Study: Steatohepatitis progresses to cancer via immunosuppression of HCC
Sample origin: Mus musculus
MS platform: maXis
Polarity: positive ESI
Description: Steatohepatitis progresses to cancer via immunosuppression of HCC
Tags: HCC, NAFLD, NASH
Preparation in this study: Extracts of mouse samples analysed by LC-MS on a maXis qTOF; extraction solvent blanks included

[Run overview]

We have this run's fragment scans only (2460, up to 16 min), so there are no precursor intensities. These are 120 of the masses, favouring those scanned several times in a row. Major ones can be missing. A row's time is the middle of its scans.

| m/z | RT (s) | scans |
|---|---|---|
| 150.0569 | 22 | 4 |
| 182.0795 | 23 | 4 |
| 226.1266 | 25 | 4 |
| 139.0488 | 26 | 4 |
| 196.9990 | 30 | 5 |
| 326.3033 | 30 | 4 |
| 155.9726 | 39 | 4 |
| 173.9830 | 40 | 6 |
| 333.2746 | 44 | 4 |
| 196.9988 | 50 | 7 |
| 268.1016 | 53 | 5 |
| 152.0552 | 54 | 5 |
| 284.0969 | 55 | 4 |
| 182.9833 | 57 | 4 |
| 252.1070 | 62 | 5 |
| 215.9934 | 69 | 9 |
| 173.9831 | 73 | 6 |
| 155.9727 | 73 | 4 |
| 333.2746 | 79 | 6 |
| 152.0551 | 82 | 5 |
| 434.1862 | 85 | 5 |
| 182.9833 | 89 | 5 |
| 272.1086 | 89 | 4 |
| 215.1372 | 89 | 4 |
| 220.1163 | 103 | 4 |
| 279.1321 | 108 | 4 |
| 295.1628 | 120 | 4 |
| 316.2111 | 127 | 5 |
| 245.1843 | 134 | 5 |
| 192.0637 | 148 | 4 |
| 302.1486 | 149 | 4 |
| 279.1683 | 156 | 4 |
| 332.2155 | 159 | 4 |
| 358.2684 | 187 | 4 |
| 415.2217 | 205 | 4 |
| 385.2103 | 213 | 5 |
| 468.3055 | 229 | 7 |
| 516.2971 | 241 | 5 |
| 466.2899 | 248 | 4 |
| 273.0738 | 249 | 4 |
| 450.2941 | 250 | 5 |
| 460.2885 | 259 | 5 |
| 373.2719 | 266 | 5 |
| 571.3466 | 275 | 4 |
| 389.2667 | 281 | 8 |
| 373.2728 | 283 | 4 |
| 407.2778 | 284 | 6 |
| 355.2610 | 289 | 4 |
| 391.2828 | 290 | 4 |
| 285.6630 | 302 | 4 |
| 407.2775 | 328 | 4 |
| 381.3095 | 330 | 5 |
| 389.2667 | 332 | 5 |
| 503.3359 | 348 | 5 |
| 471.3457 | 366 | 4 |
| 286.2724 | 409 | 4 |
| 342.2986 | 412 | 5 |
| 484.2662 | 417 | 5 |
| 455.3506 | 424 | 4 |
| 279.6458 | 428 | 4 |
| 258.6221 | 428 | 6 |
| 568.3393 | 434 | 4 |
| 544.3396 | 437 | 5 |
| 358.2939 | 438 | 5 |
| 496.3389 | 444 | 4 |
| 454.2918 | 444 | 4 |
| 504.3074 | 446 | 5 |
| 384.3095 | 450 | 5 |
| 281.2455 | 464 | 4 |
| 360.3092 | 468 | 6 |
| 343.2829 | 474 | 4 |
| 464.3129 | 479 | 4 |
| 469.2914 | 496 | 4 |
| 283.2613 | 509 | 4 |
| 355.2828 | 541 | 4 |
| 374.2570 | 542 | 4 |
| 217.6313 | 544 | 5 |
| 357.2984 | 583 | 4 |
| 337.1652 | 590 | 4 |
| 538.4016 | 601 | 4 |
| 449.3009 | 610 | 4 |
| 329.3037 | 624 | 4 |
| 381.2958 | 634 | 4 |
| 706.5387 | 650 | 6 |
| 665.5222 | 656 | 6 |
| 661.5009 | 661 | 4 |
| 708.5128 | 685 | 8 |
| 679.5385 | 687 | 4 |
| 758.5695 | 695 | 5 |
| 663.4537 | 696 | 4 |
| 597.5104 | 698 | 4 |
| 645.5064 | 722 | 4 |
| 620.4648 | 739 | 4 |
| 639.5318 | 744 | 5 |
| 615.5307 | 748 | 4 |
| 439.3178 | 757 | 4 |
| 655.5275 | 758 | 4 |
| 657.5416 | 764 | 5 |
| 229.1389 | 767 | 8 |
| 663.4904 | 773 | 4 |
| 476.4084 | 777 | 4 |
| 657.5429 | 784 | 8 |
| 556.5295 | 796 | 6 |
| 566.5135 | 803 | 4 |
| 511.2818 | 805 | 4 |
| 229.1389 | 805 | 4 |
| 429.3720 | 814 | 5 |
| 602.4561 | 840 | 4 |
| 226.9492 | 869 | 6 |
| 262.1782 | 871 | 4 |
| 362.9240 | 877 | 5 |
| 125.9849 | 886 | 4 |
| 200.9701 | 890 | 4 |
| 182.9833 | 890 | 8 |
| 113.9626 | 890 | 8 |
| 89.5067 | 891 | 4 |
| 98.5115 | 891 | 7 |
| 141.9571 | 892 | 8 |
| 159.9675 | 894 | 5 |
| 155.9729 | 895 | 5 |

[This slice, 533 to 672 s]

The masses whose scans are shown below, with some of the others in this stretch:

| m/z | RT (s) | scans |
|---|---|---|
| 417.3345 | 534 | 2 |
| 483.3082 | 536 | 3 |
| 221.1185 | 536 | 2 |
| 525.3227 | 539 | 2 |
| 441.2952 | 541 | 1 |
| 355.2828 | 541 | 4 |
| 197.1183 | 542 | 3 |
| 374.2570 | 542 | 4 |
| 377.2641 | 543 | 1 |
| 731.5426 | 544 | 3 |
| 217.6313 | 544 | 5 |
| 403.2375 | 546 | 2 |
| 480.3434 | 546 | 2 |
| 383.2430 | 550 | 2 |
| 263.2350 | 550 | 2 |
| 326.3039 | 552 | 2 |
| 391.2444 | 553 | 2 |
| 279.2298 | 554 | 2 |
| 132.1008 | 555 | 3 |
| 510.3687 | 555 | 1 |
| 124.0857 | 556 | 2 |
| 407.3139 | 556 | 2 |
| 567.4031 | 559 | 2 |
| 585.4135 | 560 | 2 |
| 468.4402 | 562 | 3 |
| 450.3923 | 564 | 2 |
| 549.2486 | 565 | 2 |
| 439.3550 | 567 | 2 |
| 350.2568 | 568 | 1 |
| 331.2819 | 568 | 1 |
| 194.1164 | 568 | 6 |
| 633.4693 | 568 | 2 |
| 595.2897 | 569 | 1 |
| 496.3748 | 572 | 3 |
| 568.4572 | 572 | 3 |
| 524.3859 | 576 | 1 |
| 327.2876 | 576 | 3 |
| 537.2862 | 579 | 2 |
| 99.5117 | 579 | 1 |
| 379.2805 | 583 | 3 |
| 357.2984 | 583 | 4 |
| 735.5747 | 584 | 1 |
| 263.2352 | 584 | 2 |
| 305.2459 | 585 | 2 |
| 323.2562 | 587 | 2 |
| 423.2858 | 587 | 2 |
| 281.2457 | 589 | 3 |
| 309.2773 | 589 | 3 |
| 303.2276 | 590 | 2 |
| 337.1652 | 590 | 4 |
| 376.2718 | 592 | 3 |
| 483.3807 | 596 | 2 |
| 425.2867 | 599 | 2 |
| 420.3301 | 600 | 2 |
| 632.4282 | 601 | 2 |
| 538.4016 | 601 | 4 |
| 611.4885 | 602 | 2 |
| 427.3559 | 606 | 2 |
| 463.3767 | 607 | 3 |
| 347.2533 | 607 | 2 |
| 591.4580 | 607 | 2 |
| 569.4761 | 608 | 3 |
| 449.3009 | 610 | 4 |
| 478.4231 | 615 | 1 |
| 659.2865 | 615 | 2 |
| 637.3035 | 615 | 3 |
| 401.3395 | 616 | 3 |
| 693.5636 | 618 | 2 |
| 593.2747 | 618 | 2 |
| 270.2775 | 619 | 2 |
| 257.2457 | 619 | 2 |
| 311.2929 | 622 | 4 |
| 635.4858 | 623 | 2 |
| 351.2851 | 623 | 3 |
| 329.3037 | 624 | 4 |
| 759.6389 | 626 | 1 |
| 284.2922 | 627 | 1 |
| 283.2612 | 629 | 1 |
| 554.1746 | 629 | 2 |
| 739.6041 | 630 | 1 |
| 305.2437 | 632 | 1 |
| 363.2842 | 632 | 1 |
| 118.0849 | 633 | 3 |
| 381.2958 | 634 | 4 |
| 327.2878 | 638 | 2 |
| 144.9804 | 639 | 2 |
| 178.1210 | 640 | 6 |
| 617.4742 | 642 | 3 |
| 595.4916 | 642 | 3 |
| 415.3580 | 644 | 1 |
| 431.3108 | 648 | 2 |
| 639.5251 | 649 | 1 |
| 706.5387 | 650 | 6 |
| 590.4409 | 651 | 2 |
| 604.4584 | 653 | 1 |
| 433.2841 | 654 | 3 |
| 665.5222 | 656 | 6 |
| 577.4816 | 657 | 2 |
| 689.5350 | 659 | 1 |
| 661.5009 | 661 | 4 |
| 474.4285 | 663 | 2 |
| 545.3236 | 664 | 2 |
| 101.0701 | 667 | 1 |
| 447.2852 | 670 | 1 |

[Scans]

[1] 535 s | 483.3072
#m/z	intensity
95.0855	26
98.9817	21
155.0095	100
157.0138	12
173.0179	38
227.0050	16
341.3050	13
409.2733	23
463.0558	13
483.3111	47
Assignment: Ion formula probably C23H48O8P+. This ion alone may not settle the call.
Peak formulas, by exact mass: 95.0855: C7H11+; 155.0095: C3H8O5P+; 173.0179: C3H10O6P+; 341.3050: C21H41O3+

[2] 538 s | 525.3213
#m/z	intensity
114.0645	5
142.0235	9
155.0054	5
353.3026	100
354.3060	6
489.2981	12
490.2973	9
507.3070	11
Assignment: Likely formula C25H49O9P ([M+H]+, ion C25H50O9P+). Class: Glycerophospholipids. This scan alone may not settle the call.
Peak formulas, by exact mass: 353.3026: C22H41O3+; 507.3070: C25H48O8P+

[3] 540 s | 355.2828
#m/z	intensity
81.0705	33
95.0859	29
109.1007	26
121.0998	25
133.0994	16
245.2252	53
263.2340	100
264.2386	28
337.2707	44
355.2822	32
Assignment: Level 3: C21H38O4 | [M+H]+ | MG 18:2 or isomer. (monoacylglycerol).
Peak formulas, by exact mass: 81.0705: C6H9+; 95.0859: C7H11+; 109.1007: C8H13+; 121.0998: C9H13+; 133.0994: C10H13+; 245.2252: C18H29+; 263.2340: C18H31O+; 337.2707: C21H37O3+; 355.2822: C21H39O4+ precursor

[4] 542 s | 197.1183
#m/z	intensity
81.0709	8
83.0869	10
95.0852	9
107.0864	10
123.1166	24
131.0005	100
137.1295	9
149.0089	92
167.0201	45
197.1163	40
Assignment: Losses from the precursor: C2H2O3 to 123.1166. By mass alone: 123.1166 C9H15+, 95.0852 C7H11+.

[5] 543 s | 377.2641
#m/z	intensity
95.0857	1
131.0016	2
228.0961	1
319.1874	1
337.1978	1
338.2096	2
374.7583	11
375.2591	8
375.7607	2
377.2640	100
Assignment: Elutes with scan 3, and the two masses fit one molecule, C21H38O4, as [M+H]+ there and [M+Na]+ here. Going by this scan only: Ion formula probably C23H37O4+. This scan alone may not settle the call.

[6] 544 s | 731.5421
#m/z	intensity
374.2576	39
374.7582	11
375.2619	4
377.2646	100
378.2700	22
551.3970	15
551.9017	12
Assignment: Appears at about the same time as scan 3, and the two masses fit one molecule, C21H38O4, as [M+H]+ there and [2M+Na]+ here. So this ion is probably C42H76NaO8+.

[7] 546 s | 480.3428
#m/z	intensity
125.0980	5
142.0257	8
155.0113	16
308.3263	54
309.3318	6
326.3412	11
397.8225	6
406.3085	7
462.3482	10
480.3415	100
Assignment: Ion formula probably C24H51NO6P+.
Peak formulas, by exact mass: 142.0257: C2H9NO4P+; 308.3263: C21H42N+; 326.3412: C21H44NO+; 480.3415: C24H51NO6P+ precursor

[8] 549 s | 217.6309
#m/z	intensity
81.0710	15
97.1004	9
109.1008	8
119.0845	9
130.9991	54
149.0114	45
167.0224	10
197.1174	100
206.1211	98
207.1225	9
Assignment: Unknown.

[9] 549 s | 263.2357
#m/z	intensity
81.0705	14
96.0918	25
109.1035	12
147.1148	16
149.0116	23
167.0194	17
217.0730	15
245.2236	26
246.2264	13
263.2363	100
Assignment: Ion formula probably C18H31O+.

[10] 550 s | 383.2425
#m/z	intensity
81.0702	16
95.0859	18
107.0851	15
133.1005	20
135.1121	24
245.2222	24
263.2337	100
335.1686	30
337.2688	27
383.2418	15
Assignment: By mass alone: 133.1005 C10H13+, 107.0851 C8H11+, 95.0859 C7H11+, 81.0702 C6H9+.

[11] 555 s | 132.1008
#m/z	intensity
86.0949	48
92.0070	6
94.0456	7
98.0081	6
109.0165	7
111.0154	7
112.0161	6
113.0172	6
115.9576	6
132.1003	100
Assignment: Composition C6H14NO2+; not identified further. This scan alone may not settle the call.

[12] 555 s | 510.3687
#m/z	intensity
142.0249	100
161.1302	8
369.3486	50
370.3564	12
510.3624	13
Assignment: [M+H]+ of C29H52NO4P; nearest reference C(C)(CCCC(C)C)C1CCC2C3CC=C4CC(OP(=O)(O)OCCN)CCC4(C)C3CCC12C, or a close isomer.
Peak formulas, by exact mass: 142.0249: C2H9NO4P+; 161.1302: C12H17+; 369.3486: C27H45+; 510.3624: C29H53NO4P+ precursor

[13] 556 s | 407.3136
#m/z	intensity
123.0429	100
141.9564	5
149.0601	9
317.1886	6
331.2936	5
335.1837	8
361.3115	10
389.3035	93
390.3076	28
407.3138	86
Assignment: Likely formula C25H42O4 ([M+H]+, ion C25H43O4+).
Candidates for C25H42O4 [M+H]+, with the chance of each: 10% O=C(O)CCCCCCCCCCCCCCCCCCc1cc(O)cc(O)c1 (in silico); 90% something else
Peak formulas, by exact mass: 123.0429: C7H7O2+; 331.2936: C23H39O+; 389.3035: C25H41O3+; 407.3138: C25H43O4+ precursor

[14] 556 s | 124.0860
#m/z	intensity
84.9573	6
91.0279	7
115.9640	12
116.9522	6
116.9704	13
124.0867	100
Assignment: Ion formula probably C6H10N3+.

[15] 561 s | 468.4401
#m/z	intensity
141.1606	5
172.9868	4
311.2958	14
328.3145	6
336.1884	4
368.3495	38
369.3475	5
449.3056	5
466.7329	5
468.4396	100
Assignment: Ion formula probably C29H58NO3+.
Candidates for C29H57NO3 [M+H]+, with the chance of each: 15% CCCCCCCCCCCCCCCCCC(=O)OCCN1C(C)(C)CC(O)CC1(C)C; 6% CCCCCCCCCCCCCCCCCCOC(=O)CN1C(C)(C)CC(O)CC1(C)C; 79% something else
Peak formulas, by exact mass: 368.3495: C23H46NO2+; 369.3475: C27H45+; 468.4396: C29H58NO3+ precursor

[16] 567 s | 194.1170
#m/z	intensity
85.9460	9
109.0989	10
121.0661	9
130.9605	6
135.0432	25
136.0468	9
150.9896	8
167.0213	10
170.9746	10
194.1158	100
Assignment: Ion formula probably C11H16NO2+.

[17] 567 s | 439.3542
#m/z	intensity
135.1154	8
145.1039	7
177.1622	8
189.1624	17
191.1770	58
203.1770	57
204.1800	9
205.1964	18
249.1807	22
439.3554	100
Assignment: Composition C30H47O2+; not identified further.
Candidates for C30H48O3 [M+H-H2O]+, with the chance of each: 4% Dulcioic acid, CC1C(C(=O)O)CCC2(C)CCC3(C)C(=CCC4C5(C)CCC(O)C(C)(C)C5CCC43C)C12; 4% Maprounic acid b805169k075, CC1CCC2(C)CCC3(C)C(=CCC4C5(C)CCC(O)C(C)(C)C5CCC43C)C2C1C(=O)O; 3% Ursolic acid (Malol), CC1CC(C(=O)O)C2CCC3(C)C(=CCC4C5(C)CCC(O)C(C)(C)C5CCC43C)C2C1C; 89% something else
Peak formulas, by exact mass: 135.1154: C10H15+; 177.1622: C13H21+; 189.1624: C14H21+; 191.1770: C14H23+; 203.1770: C15H23+; 249.1807: C16H25O2+; 439.3554: C30H47O2+ precursor

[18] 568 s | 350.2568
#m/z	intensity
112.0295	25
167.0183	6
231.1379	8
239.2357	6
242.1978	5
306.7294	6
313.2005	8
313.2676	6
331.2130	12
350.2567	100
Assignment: Unassigned.

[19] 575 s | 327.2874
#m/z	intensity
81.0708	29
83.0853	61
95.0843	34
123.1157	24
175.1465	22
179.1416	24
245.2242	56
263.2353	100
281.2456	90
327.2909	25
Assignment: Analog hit: FA 18:2 ethyl ester | [M+H]+ | delta +18.0106 | +H2O. That gives C20H39O3+. The scaffold is a hypothesis.
Peak formulas, by exact mass: 83.0853: C6H11+; 95.0843: C7H11+; 123.1157: C9H15+; 175.1465: C13H19+; 179.1416: C12H19O+; 245.2242: C18H29+; 263.2353: C18H31O+; 281.2456: C18H33O2+

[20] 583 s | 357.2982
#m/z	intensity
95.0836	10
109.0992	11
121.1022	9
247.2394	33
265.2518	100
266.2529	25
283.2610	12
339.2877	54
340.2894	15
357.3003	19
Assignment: Level 3: C21H40O4 | [M+H]+ | MG 18:1 or isomer.
Peak formulas, by exact mass: 95.0836: C7H11+; 109.0992: C8H13+; 247.2394: C18H31+; 265.2518: C18H33O+; 283.2610: C18H35O2+; 339.2877: C21H39O3+; 357.3003: C21H41O4+ precursor

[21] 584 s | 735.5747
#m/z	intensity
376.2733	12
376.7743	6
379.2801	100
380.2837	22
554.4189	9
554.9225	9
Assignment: Appears at about the same time as scan 20, and together they fit one molecule, C21H40O4, as [M+H]+ there and [2M+Na]+ here. The ion is then C42H80NaO8+.

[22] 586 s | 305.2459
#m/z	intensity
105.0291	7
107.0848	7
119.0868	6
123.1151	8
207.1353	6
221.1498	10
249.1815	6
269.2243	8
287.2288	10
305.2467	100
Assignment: Composition C20H33O2+; not identified further.
Peak formulas, by exact mass: 107.0848: C8H11+; 123.1151: C9H15+; 207.1353: C13H19O2+; 221.1498: C14H21O2+; 249.1815: C16H25O2+; 269.2243: C20H29+; 305.2467: C20H33O2+ precursor

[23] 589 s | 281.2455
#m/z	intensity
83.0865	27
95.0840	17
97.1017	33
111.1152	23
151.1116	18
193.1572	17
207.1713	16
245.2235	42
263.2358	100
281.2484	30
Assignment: Composition C18H33O2+; not identified further. Class: Fatty Acyls.
Peak formulas, by exact mass: 95.0840: C7H11+; 97.1017: C7H13+; 111.1152: C8H15+; 151.1116: C10H15O+; 193.1572: C13H21O+; 207.1713: C14H23O+; 245.2235: C18H29+; 263.2358: C18H31O+; 281.2484: C18H33O2+ precursor

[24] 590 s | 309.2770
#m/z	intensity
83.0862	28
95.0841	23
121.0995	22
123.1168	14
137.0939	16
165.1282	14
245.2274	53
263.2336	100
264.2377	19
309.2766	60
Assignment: Likely formula C20H36O2 ([M+H]+, ion C20H37O2+).
Peak formulas, by exact mass: 83.0862: C6H11+; 95.0841: C7H11+; 121.0995: C9H13+; 123.1168: C9H15+; 137.0939: C9H13O+; 263.2336: C18H31O+; 309.2766: C20H37O2+ precursor

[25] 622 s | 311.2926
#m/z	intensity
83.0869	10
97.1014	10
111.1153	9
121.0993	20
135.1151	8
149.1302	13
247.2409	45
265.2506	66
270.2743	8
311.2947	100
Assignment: Likely formula C20H38O2 ([M+H]+, ion C20H39O2+). Class: Fatty Acyls.
Peak formulas, by exact mass: 97.1014: C7H13+; 111.1153: C8H15+; 121.0993: C9H13+; 135.1151: C10H15+; 149.1302: C11H17+; 247.2409: C18H31+; 265.2506: C18H33O+; 311.2947: C20H39O2+ precursor

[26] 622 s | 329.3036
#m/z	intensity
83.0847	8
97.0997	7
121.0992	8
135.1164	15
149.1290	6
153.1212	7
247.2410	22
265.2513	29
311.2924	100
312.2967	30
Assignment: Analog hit: Methyl 12-hydroxyoctadecanoate | CCCCCCC(O)CCCCCCCCCCC(=O)OC | [M+H]+ | delta +14.0157 | +CH2. Likely C20H40O3, observed as [M+H]+. The link is tentative.
Peak formulas, by exact mass: 83.0847: C6H11+; 97.0997: C7H13+; 121.0992: C9H13+; 135.1164: C10H15+; 247.2410: C18H31+; 265.2513: C18H33O+; 311.2924: C20H39O2+

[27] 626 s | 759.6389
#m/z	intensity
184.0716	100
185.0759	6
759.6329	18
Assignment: Level 3: SM 38:1;O2 | C43H87N2O6P | [M+H]+.
Peak formulas, by exact mass: 184.0716: C5H15NO4P+; 759.6329: C43H88N2O6P+ precursor

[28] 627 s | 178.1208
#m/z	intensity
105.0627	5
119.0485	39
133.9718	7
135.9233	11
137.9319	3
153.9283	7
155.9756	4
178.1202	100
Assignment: Composition C11H16NO+; not identified further.
Peak formulas, by exact mass: 119.0485: C8H7O+; 178.1202: C11H16NO+ precursor

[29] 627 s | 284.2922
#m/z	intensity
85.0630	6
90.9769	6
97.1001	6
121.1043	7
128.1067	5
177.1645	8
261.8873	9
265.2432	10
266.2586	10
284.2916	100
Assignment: Ion formula probably C18H38NO+. This scan alone may not settle the call.

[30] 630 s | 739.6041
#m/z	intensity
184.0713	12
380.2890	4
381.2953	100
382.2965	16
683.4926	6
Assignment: Composition C42H84NaO8+; not identified further. This scan alone may not settle the call.

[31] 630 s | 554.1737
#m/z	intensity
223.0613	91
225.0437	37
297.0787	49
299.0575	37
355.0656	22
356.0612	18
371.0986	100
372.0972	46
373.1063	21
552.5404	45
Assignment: Likely siloxane background ion.

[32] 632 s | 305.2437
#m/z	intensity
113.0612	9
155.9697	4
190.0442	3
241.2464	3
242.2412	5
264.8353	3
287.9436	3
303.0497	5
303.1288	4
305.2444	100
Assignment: Ion formula probably C20H33O2+. This scan alone may not settle the call.

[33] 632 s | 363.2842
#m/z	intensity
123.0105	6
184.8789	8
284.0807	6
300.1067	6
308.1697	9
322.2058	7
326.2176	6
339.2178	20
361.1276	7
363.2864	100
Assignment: Ion formula probably C21H40NaO3+. This ion alone may not settle the call.

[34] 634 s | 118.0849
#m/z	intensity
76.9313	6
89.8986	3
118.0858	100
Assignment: Composition C5H12NO2+; not identified further. This scan alone may not settle the call.

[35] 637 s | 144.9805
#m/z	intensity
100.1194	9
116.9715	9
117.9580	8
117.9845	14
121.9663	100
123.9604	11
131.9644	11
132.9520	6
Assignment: Likely inorganic or metal-containing ion.

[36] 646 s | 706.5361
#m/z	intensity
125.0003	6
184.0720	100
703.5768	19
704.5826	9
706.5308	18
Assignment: Lipid: PC 30:0 (C38H76NO8P, [M+H]+).
Peak formulas, by exact mass: 125.0003: C2H6O4P+; 184.0720: C5H15NO4P+; 706.5308: C38H77NO8P+ precursor

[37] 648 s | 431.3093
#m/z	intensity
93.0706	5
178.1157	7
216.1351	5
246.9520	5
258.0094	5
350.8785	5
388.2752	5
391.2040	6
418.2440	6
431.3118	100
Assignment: Ion formula probably C25H44NaO4+. This ion alone may not settle the call.

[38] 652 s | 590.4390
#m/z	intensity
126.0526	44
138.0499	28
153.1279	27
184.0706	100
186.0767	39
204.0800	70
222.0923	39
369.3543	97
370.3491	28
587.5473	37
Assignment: Unknown.

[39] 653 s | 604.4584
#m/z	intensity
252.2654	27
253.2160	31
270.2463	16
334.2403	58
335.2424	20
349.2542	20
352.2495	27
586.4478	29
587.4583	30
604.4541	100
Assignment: Ion formula probably C33H66NO6S+.
Peak formulas, by exact mass: 252.2654: C17H34N+; 253.2160: C16H29O2+; 334.2403: C17H36NO3S+; 349.2542: C18H37O6+; 352.2495: C17H38NO4S+; 586.4478: C33H64NO5S+; 604.4541: C33H66NO6S+ precursor

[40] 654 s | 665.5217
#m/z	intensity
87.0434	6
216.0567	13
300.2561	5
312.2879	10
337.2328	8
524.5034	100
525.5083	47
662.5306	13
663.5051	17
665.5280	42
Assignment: Likely formula C35H73N2O7P ([M+H]+, ion C35H74N2O7P+). Class: Organic phosphoric acids and derivatives. This scan alone may not settle the call.
Peak formulas, by exact mass: 87.0434: C4H7O2+; 312.2879: C19H38NO2+

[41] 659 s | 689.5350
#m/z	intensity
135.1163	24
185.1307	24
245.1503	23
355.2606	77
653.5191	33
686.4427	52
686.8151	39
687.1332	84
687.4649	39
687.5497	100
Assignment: Ion formula probably C42H73O7+. This scan alone may not settle the call. Some main peaks are unassigned, so the spectrum may be mixed.

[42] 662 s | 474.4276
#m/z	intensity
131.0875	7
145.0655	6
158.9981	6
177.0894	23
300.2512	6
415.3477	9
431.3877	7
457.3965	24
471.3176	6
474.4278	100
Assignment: Composition C31H56NO2+; not identified further. This scan alone may not settle the call.

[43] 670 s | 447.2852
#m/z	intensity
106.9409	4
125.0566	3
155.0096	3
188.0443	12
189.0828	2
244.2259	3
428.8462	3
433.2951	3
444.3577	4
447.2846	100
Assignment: Ion formula probably C28H40NaO3+. This ion alone may not settle the call.

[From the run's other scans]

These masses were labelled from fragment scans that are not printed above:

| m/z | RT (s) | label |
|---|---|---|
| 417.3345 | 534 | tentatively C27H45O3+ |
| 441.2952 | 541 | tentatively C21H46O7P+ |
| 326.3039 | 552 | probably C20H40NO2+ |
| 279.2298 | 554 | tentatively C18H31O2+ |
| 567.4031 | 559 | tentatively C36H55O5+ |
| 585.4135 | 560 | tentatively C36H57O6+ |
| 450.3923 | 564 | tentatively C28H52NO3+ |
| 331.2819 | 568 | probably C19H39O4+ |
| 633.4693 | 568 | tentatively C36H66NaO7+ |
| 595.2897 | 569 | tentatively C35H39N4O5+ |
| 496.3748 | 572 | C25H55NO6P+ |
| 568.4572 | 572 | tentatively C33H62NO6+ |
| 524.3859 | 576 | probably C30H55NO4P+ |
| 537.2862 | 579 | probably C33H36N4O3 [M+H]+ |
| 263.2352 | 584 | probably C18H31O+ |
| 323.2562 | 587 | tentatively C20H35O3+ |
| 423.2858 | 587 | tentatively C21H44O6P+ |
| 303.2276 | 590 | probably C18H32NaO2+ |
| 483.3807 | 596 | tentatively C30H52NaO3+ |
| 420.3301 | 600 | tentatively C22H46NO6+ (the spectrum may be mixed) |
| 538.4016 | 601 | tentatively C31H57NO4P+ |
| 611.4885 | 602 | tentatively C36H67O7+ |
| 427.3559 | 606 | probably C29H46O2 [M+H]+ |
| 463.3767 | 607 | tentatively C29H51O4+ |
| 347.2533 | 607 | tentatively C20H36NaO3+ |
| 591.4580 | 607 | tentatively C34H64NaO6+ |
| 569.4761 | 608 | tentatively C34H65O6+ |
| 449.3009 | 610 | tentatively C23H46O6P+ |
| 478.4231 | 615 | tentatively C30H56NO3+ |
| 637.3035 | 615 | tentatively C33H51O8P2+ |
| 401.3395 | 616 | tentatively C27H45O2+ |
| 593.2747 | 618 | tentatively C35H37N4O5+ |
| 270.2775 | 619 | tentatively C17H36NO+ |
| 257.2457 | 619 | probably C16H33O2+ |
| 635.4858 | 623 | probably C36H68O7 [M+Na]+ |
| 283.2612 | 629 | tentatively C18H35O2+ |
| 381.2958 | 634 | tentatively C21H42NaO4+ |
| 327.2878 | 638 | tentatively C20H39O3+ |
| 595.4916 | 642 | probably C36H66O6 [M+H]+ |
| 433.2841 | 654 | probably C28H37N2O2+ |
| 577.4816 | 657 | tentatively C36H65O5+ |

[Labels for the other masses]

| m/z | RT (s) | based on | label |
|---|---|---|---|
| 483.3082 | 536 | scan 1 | tentatively C23H48O8P+ |
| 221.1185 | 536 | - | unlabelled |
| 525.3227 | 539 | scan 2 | probably C25H49O9P [M+H]+ |
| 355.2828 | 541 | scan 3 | tentatively MG 18:2 or an isomer, C21H38O4 [M+H]+ |
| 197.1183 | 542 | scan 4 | unlabelled |
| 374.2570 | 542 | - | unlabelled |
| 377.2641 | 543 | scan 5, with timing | tentatively C23H37O4+, though it may just be [M+Na]+ of the molecule that gives 355.2828 (tentatively MG 18:2 or an isomer) |
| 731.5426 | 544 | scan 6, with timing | probably [2M+Na]+ of the molecule that gives 355.2828 (tentatively MG 18:2 or an isomer) |
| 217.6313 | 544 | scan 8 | unlabelled |
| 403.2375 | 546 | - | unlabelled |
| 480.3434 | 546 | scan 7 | tentatively C24H51NO6P+ |
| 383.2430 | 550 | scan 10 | unlabelled |
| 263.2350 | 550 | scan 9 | tentatively C18H31O+ |
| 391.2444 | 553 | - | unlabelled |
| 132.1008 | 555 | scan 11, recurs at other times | probably C6H14NO2+ (perhaps background, or a peak's tail) |
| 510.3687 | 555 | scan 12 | tentatively CC(C)CCCC(C)C1CCC2C3CC=C4CC(OP(=O)(O)OCCN)CCC4(C)C3CCC12C or an isomer, C29H52NO4P [M+H]+ |
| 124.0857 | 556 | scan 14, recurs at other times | tentatively C6H10N3+ (perhaps background, or a peak's tail) |
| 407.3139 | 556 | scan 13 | probably C25H42O4 [M+H]+ |
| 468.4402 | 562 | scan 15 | tentatively C29H58NO3+ |
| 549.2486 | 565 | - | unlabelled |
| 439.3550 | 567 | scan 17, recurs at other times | C30H47O2+ (perhaps background, or a peak's tail) |
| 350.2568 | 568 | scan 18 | unlabelled |
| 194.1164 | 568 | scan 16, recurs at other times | tentatively C11H16NO2+ (perhaps background, or a peak's tail) |
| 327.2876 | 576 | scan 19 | C20H39O3+ |
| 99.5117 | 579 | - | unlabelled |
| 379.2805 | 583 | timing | probably [M+Na]+ of the molecule that gives 357.2984 (tentatively MG 18:1 or an isomer) |
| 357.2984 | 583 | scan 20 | tentatively MG 18:1 or an isomer, C21H40O4 [M+H]+ |
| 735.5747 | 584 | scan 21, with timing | probably [2M+Na]+ of the molecule that gives 357.2984 (tentatively MG 18:1 or an isomer) |
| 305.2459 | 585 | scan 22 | C20H33O2+ |
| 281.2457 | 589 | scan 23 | C18H33O2+ |
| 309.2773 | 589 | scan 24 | probably C20H36O2 [M+H]+ |
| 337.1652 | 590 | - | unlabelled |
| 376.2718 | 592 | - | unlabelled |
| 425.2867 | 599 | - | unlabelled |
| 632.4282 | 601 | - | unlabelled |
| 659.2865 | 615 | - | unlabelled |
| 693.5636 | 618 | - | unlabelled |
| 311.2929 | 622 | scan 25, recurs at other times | probably C20H38O2 [M+H]+ (perhaps background, or a peak's tail) |
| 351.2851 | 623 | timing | probably [M+Na]+ of the molecule that gives 329.3037 (C20H40O3) |
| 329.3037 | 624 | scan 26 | probably C20H40O3 [M+H]+ |
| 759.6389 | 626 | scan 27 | SM 38:1;O2, C43H87N2O6P [M+H]+ |
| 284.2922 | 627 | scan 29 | tentatively C18H38NO+ |
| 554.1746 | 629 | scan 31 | probably a siloxane background ion |
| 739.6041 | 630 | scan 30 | probably C42H84NaO8+ |
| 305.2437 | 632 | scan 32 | tentatively C20H33O2+ |
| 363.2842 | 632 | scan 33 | tentatively C21H40NaO3+ |
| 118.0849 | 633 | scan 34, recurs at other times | probably C5H12NO2+ (perhaps background, or a peak's tail) |
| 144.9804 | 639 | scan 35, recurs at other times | probably an inorganic or metal-containing ion (perhaps background, or a peak's tail) |
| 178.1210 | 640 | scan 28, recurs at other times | C11H16NO+ (perhaps background, or a peak's tail) |
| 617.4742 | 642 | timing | probably [M+Na]+ of the molecule that gives 595.4916 (C36H66O6) |
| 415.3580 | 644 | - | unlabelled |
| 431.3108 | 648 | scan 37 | tentatively C25H44NaO4+ |
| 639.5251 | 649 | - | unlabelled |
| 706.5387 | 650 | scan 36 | PC 30:0, C38H76NO8P [M+H]+ |
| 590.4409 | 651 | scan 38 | unlabelled |
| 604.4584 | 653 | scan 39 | tentatively C33H66NO6S+ |
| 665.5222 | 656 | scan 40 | probably C35H73N2O7P [M+H]+ |
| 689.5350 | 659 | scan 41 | tentatively C42H73O7+ (the spectrum may be mixed) |
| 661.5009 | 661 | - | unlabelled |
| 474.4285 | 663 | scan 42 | probably C31H56NO2+ |
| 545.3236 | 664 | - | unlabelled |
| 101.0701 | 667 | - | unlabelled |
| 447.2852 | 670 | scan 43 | tentatively C28H40NaO3+ |

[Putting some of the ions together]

- At 541 s, 2 masses probably come from one molecule, tentatively MG 18:2 or an isomer (C21H38O4): 355.2828 [M+H]+ and 731.5426 [2M+Na]+.
- At 583 s, 3 masses probably come from one molecule, tentatively MG 18:1 or an isomer (C21H40O4): 357.2984 [M+H]+, 379.2805 [M+Na]+ and 735.5747 [2M+Na]+.
- At 624 s, 2 masses probably come from one molecule, C20H40O3: 329.3037 [M+H]+ and 351.2851 [M+Na]+.
- At 642 s, 2 masses probably come from one molecule, C36H66O6: 595.4916 [M+H]+ and 617.4742 [M+Na]+.